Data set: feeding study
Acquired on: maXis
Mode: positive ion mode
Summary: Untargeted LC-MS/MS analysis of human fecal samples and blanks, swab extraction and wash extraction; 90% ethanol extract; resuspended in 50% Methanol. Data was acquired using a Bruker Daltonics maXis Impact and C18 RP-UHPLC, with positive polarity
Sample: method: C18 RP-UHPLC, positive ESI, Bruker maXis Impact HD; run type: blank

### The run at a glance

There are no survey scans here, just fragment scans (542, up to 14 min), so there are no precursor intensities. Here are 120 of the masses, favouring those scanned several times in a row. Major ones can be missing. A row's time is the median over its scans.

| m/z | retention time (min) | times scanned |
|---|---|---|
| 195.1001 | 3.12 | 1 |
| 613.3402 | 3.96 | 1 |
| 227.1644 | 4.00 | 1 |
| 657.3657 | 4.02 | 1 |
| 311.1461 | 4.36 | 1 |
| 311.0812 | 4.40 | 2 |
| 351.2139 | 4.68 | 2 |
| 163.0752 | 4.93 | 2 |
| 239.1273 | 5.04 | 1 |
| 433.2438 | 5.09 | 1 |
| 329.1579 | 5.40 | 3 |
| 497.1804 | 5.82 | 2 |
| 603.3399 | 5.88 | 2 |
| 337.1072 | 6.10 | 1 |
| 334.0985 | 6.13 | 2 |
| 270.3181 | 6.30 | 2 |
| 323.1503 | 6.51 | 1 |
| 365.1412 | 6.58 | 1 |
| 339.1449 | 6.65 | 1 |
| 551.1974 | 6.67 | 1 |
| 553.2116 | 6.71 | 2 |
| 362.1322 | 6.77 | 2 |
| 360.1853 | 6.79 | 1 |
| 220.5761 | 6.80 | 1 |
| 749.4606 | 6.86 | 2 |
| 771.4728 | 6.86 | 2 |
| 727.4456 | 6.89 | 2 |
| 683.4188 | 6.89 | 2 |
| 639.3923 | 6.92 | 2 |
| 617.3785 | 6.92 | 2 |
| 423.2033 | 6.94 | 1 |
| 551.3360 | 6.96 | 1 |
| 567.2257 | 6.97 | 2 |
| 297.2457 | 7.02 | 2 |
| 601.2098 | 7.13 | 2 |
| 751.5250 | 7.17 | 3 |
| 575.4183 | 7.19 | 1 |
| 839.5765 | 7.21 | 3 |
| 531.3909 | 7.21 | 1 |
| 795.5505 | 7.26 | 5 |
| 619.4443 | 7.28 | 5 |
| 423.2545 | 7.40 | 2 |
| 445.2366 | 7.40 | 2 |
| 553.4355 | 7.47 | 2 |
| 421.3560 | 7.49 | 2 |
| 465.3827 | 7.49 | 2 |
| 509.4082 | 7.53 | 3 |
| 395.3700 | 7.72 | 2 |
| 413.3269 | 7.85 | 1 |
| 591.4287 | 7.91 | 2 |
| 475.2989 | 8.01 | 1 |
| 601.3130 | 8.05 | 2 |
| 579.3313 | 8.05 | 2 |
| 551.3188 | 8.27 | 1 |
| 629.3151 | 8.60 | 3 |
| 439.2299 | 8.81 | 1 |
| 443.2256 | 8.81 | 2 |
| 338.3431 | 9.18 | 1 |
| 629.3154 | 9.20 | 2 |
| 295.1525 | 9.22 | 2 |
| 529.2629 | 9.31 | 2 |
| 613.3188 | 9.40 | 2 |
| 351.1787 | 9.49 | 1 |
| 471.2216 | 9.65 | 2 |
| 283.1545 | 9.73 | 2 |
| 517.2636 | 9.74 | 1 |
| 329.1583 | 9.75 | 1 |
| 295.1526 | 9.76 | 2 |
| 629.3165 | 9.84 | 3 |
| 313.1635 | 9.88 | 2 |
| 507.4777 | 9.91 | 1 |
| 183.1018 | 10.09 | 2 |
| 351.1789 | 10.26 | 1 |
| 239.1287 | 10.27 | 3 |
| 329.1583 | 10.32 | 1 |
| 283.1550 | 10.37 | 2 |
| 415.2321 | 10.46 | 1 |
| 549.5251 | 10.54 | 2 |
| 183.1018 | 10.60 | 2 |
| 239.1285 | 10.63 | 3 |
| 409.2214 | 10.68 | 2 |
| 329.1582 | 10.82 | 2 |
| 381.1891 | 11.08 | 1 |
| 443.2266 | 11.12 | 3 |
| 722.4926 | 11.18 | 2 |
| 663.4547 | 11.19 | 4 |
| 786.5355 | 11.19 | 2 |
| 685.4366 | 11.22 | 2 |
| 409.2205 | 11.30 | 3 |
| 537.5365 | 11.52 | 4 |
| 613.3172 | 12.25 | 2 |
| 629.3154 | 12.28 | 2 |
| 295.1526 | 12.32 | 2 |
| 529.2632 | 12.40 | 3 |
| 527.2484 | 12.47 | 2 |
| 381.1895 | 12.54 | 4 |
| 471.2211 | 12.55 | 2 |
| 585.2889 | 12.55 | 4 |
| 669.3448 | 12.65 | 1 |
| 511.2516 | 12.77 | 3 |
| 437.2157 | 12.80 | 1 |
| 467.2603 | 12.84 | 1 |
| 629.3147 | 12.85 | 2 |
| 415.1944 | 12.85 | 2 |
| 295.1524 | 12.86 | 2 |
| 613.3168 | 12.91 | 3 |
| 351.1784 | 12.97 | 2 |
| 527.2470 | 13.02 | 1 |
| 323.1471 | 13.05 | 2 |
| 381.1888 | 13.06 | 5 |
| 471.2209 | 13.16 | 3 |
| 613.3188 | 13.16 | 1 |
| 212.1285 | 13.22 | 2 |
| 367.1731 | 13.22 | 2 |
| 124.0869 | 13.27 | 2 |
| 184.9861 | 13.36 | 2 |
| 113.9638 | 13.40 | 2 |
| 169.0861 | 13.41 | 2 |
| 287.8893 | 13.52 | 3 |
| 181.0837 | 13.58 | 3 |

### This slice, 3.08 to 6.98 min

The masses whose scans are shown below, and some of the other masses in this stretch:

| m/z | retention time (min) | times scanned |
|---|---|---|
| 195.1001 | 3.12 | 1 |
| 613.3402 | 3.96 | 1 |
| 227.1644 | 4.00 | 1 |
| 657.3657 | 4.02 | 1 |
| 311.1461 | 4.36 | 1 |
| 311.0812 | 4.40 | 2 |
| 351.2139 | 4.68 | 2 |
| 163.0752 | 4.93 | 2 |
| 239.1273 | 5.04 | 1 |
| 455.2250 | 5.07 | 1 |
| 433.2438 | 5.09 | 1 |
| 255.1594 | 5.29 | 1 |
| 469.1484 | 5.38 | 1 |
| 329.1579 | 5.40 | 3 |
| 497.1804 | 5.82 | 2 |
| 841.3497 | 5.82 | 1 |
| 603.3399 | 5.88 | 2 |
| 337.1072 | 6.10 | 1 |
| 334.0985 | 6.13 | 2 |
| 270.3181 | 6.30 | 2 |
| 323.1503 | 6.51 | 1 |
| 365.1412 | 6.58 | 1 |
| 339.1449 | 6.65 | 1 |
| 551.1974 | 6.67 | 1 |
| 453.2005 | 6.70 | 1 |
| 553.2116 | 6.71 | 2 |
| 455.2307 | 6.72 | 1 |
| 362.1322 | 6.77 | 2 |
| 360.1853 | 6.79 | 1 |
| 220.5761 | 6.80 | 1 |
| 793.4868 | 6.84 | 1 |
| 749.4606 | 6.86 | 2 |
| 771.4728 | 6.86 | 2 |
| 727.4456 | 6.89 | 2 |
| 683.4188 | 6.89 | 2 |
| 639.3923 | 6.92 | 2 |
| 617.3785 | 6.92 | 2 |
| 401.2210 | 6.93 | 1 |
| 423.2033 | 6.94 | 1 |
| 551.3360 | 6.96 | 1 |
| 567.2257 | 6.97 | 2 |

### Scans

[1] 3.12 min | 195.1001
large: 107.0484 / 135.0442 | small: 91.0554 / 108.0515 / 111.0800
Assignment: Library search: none. Candidate ion formulas, none certain: C11H15O3+ 0.40.

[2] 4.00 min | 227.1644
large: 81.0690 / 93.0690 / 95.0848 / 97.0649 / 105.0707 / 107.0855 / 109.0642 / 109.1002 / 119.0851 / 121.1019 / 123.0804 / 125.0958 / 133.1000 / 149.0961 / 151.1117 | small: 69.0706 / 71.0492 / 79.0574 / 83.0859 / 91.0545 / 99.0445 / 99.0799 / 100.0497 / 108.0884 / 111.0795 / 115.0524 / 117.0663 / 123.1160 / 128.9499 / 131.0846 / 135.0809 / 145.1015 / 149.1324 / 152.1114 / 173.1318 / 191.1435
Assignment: Ion C13H23O3+, likely [M+H]+ of C13H22O3; structure open.
Possible structures for C13H22O3 [M+H]+ (probability):
- 18% 6,6-dimethyl-2,5,10-undecanetrione, CC(=O)CCCC(C)(C)C(=O)CCC(C)=O
- 82% not listed
Assigned peaks:
- 191.1435 C13H19O+ (2 H2O lost)
- 173.1318 C13H17+ (3 H2O lost)
- 151.1117 C10H15O+ (C3H8O2 lost)
- 149.1324 C11H17+ (C2H6O3 lost)
- 149.0961 C10H13O+
- 145.1015 C11H13+
- 133.1000 C10H13+
- 131.0846 C10H11+
- 125.0958 C8H13O+
- 123.1160 C9H15+
- 119.0851 C9H11+
- 111.0795 C7H11O+
- 109.1002 C8H13+
- 109.0642 C7H9O+
- 107.0855 C8H11+
- 105.0707 C8H9+
- 99.0799 C6H11O+
- 99.0445 C5H7O2+
- 97.0649 C6H9O+
- 95.0848 C7H11+
- 93.0690 C7H9+
- 91.0545 C7H7+
- 83.0859 C6H11+
- 81.0690 C6H9+
- 71.0492 C4H7O+
- 69.0706 C5H9+

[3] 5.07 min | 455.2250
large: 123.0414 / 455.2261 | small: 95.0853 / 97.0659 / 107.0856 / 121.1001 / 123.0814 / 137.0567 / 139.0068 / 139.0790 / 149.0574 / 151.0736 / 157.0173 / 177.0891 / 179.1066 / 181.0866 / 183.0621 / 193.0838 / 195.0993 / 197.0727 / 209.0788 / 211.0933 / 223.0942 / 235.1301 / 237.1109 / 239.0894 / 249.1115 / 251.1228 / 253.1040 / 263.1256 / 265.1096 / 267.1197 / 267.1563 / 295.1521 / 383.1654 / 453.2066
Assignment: Best ion formula, uncertain: C21H36NaO9+.
Assigned peaks:
- 455.2261 precursor
- 383.1654 C17H28NaO8+ (C4H8O lost)
- 263.1256 C13H20NaO4+
- 253.1040 C11H18NaO5+
- 211.0933 C9H16NaO4+
- 151.0736 C7H12NaO2+
- 149.0574 C7H10NaO2+
- 107.0856 C8H11+
- 97.0659 C6H9O+
- 95.0853 C7H11+

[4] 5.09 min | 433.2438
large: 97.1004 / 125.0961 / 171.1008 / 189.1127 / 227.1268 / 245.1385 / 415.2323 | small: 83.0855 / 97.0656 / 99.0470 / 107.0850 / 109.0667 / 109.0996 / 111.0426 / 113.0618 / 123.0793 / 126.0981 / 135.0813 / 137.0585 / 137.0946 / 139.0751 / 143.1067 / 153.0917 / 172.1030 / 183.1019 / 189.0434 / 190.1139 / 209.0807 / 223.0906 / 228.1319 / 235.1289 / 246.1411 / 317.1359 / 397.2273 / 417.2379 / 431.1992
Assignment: Best ion formula, uncertain: C21H37O9+.
Assigned peaks:
- 415.2323 C21H35O8+ (H2O lost)
- 317.1359 C18H21O5+
- 245.1385 C12H21O5+
- 227.1268 C12H19O4+
- 189.1127 C9H17O4+
- 183.1019 C10H15O3+
- 171.1008 C9H15O3+
- 153.0917 C9H13O2+
- 143.1067 C8H15O2+
- 139.0751 C8H11O2+
- 135.0813 C9H11O+
- 125.0961 C8H13O+
- 111.0426 C6H7O2+
- 109.0996 C8H13+
- 107.0850 C8H11+
- 97.1004 C7H13+
- 97.0656 C6H9O+
- 83.0855 C6H11+

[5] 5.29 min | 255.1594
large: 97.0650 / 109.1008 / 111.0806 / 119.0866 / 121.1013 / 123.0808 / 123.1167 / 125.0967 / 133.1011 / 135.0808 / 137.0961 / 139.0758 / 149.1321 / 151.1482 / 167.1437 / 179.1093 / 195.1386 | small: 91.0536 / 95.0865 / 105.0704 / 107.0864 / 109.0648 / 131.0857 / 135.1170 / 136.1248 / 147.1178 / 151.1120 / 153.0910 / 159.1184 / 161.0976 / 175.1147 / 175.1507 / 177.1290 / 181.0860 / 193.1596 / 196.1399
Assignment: Ion C14H23O4+, likely [M+H]+ of C14H22O4; structure open.
Assigned peaks:
- 195.1386 C12H19O2+ (C2H4O2 lost)
- 193.1596 C13H21O+ (CH2O3 lost)
- 177.1290 C12H17O+ (C2H6O3 lost)
- 167.1437 C11H19O+ (C3H4O3 lost)
- 161.0976 C11H13O+
- 159.1184 C12H15+
- 153.0910 C9H13O2+
- 151.1482 C11H19+
- 151.1120 C10H15O+
- 149.1321 C11H17+
- 147.1178 C11H15+
- 139.0758 C8H11O2+
- 135.1170 C10H15+
- 135.0808 C9H11O+
- 133.1011 C10H13+
- 131.0857 C10H11+
- 125.0967 C8H13O+
- 123.1167 C9H15+
- 119.0866 C9H11+
- 111.0806 C7H11O+
- 109.1008 C8H13+
- 109.0648 C7H9O+
- 107.0864 C8H11+
- 105.0704 C8H9+
- 97.0650 C6H9O+
- 95.0865 C7H11+
- 91.0536 C7H7+

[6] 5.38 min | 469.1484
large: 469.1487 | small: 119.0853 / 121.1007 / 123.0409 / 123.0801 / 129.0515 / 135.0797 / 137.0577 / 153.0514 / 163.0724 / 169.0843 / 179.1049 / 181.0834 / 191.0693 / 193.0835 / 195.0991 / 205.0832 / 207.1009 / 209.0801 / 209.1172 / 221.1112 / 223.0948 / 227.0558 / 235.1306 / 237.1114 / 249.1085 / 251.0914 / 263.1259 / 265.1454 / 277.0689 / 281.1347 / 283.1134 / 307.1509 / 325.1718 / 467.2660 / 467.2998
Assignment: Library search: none. Candidate ion formulas, none certain: C23H26NaO9+ 0.08.

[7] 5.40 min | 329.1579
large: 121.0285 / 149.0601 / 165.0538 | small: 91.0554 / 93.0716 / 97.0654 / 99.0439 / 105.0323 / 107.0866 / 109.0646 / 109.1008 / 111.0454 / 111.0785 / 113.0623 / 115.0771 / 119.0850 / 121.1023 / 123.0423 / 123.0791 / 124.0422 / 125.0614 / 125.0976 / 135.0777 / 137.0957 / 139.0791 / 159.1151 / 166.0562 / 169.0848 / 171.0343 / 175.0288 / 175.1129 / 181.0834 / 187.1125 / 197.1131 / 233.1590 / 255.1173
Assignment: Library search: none. Candidate ion formulas, none certain: C14H26NaO7+ 0.12. Fragments with one fitting formula: 125.0976 C8H13O+, 125.0614 C7H9O2+, 115.0771 C6H11O2+, 111.0454 C6H7O2+, 107.0866 C8H11+, 93.0716 C7H9+.

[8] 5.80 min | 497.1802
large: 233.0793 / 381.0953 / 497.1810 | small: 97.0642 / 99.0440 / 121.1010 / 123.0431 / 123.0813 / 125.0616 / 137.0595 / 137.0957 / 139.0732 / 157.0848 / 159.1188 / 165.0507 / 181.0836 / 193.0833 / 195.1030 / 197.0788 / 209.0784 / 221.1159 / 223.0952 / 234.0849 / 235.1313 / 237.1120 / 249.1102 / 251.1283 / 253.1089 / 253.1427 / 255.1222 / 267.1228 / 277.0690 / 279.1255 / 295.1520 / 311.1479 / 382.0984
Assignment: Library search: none. Candidate ion formulas, none certain: C25H30NaO9+ 0.10.

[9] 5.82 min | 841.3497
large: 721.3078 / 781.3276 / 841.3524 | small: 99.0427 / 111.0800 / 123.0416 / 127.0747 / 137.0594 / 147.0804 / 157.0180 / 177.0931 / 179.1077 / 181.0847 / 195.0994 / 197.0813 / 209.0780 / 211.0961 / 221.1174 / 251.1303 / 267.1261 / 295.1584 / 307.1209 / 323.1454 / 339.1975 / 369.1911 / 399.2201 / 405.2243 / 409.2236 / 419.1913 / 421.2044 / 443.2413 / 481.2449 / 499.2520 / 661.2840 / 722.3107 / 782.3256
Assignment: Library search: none. No formula scored well. Losses from the precursor: C2H4O2 to 781.3276, C6H12O6 to 661.2840.

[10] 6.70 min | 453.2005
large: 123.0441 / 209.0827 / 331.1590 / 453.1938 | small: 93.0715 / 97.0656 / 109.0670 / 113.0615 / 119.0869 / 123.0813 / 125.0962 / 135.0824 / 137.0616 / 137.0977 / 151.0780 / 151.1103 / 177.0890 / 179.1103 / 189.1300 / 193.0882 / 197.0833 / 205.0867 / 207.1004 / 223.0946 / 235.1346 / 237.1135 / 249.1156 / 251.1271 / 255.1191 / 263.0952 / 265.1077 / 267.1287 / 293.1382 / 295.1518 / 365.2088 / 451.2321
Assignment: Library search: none. No formula scored well. Fragments with one fitting formula: 93.0715 C7H9+.

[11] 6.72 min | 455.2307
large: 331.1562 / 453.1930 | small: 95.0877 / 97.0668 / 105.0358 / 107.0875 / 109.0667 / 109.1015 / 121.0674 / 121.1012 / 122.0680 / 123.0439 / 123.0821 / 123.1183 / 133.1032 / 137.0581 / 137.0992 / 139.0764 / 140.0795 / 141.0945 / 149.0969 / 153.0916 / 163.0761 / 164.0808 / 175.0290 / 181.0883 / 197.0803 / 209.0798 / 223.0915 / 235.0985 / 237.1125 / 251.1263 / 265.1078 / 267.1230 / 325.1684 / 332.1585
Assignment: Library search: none. No formula scored well. Fragments with one fitting formula: 109.1015 C8H13+.

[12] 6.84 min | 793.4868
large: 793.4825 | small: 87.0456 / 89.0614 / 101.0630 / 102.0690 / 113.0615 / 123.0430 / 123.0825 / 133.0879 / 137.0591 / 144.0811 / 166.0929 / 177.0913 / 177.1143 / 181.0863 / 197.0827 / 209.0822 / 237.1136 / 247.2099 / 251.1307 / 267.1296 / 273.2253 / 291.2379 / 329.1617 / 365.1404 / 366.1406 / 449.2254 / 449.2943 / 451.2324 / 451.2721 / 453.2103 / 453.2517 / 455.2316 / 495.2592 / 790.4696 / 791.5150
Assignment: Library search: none. No formula scored well. Fragments with one fitting formula: 144.0811 C10H10N+, 89.0614 C4H9O2+, 87.0456 C4H7O2+. Commonly read as 89.0614 (polyethylene glycol unit), though other structures fit.

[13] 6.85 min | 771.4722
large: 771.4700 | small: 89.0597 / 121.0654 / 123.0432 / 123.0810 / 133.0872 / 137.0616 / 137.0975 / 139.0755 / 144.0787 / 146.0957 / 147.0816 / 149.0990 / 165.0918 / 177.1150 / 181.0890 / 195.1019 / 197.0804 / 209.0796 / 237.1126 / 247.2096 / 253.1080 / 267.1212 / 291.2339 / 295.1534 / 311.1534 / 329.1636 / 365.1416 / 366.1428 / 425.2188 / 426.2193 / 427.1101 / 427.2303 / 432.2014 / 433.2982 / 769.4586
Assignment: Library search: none. No formula scored well. Fragments with one fitting formula: 89.0597 C4H9O2+. Commonly read as 89.0597 (polyethylene glycol unit), though other structures fit.

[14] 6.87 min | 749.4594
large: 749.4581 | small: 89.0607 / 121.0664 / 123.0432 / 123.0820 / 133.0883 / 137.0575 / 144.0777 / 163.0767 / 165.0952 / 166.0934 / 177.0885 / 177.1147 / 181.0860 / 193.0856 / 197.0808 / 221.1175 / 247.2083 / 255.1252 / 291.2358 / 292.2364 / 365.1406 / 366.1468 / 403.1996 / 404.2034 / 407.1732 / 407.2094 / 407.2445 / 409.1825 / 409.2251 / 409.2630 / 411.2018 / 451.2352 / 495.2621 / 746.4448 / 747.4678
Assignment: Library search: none. No formula scored well. Fragments with one fitting formula: 89.0607 C4H9O2+. Commonly read as 89.0607 (polyethylene glycol unit), though other structures fit.

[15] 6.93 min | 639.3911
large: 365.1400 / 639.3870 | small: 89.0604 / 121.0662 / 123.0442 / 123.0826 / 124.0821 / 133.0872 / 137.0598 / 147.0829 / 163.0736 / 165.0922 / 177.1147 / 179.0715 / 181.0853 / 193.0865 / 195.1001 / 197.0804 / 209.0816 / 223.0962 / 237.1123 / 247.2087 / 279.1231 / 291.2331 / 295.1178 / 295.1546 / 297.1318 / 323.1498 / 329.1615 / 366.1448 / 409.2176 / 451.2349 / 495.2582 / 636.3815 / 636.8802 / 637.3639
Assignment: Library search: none. Candidate ion formulas, none certain: C38H55O8+ 0.22. Fragments with one fitting formula: 89.0604 C4H9O2+.

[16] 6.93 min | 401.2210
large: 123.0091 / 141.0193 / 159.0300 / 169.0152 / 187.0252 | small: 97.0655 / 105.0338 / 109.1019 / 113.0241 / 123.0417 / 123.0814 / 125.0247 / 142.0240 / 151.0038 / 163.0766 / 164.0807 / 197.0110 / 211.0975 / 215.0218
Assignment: Ion C20H33O8+, likely [M+H]+ of C20H32O8; structure open.
Assigned peaks:
- 211.0975 C11H15O4+
- 187.0252 C7H7O6+
- 163.0766 C10H11O2+
- 159.0300 C6H7O5+
- 141.0193 C6H5O4+
- 125.0247 C6H5O3+
- 113.0241 C5H5O3+
- 109.1019 C8H13+
- 105.0338 C7H5O+
- 97.0655 C6H9O+

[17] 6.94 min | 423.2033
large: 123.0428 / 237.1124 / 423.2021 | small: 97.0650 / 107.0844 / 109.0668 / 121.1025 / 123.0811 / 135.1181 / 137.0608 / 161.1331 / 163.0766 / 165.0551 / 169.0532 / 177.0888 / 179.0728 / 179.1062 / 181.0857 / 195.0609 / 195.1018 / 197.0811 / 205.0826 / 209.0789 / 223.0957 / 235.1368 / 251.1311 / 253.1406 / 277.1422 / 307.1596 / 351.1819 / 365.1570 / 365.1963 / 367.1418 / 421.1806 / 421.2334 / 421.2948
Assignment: Appears at about the same time as scan 16, and together they fit one molecule, C20H32O8, as [M+H]+ there and [M+Na]+ here. The ion is then C20H32NaO8+.
Assigned peaks:
- 423.2021 precursor
- 351.1819 C19H27O6+
- 277.1422 C14H22NaO4+
- 253.1406 C12H22NaO4+
- 205.0826 C10H14NaO3+
- 195.0609 C8H12NaO4+
- 165.0551 C9H9O3+
- 163.0766 C10H11O2+
- 161.1331 C12H17+
- 135.1181 C10H15+
- 97.0650 C6H9O+

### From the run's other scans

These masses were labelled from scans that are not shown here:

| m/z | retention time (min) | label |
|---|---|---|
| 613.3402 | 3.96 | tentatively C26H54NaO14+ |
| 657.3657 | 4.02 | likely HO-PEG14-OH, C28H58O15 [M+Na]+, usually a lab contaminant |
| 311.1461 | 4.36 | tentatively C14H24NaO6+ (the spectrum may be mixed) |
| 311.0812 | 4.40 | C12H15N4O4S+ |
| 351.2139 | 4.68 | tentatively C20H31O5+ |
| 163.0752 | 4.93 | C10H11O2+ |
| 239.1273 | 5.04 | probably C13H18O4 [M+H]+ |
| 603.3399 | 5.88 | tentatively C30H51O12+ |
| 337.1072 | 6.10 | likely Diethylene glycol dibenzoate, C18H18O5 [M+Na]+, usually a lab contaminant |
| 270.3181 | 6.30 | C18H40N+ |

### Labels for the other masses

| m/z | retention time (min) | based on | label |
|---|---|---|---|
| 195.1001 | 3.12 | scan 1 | unassigned |
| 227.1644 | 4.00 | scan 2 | probably C13H22O3 [M+H]+ |
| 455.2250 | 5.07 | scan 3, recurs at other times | tentatively C21H36NaO9+ (perhaps background, or a peak's tail) |
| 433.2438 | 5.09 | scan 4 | tentatively C21H37O9+ |
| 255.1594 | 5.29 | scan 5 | probably C14H22O4 [M+H]+ |
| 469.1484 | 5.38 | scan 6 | unassigned |
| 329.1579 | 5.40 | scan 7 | unassigned |
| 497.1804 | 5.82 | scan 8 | unassigned |
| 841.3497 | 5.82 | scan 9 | unassigned |
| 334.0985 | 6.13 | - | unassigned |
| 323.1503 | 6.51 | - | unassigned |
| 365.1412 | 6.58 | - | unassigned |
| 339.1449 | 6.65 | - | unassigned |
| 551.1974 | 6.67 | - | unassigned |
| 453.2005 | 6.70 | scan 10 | unassigned |
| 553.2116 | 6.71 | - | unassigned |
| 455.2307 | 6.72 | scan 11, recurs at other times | unassigned (perhaps background, or a peak's tail) |
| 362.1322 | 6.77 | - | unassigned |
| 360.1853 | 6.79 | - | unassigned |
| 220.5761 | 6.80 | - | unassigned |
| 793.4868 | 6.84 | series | likely an ethoxylated polymer, in a series 44.026 Da apart in neutral mass |
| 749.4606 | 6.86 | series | likely an ethoxylated polymer, in a series 44.026 Da apart in neutral mass |
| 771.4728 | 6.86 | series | likely an ethoxylated polymer, in a series 44.026 Da apart in neutral mass |
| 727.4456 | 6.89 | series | likely an ethoxylated polymer, in a series 44.026 Da apart in neutral mass |
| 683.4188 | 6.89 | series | likely an ethoxylated polymer, in a series 44.026 Da apart in neutral mass |
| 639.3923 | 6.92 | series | likely an ethoxylated polymer, in a series 44.026 Da apart in neutral mass |
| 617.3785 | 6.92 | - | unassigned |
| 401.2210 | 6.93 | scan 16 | probably C20H32O8 [M+H]+ |
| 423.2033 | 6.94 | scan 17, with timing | probably [M+Na]+ of the molecule that gives 401.2210 (C20H32O8) |
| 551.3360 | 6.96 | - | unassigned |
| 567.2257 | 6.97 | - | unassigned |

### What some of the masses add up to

- At 6.93 min, 2 masses probably come from one molecule, C20H32O8: 401.2210 [M+H]+ and 423.2033 [M+Na]+.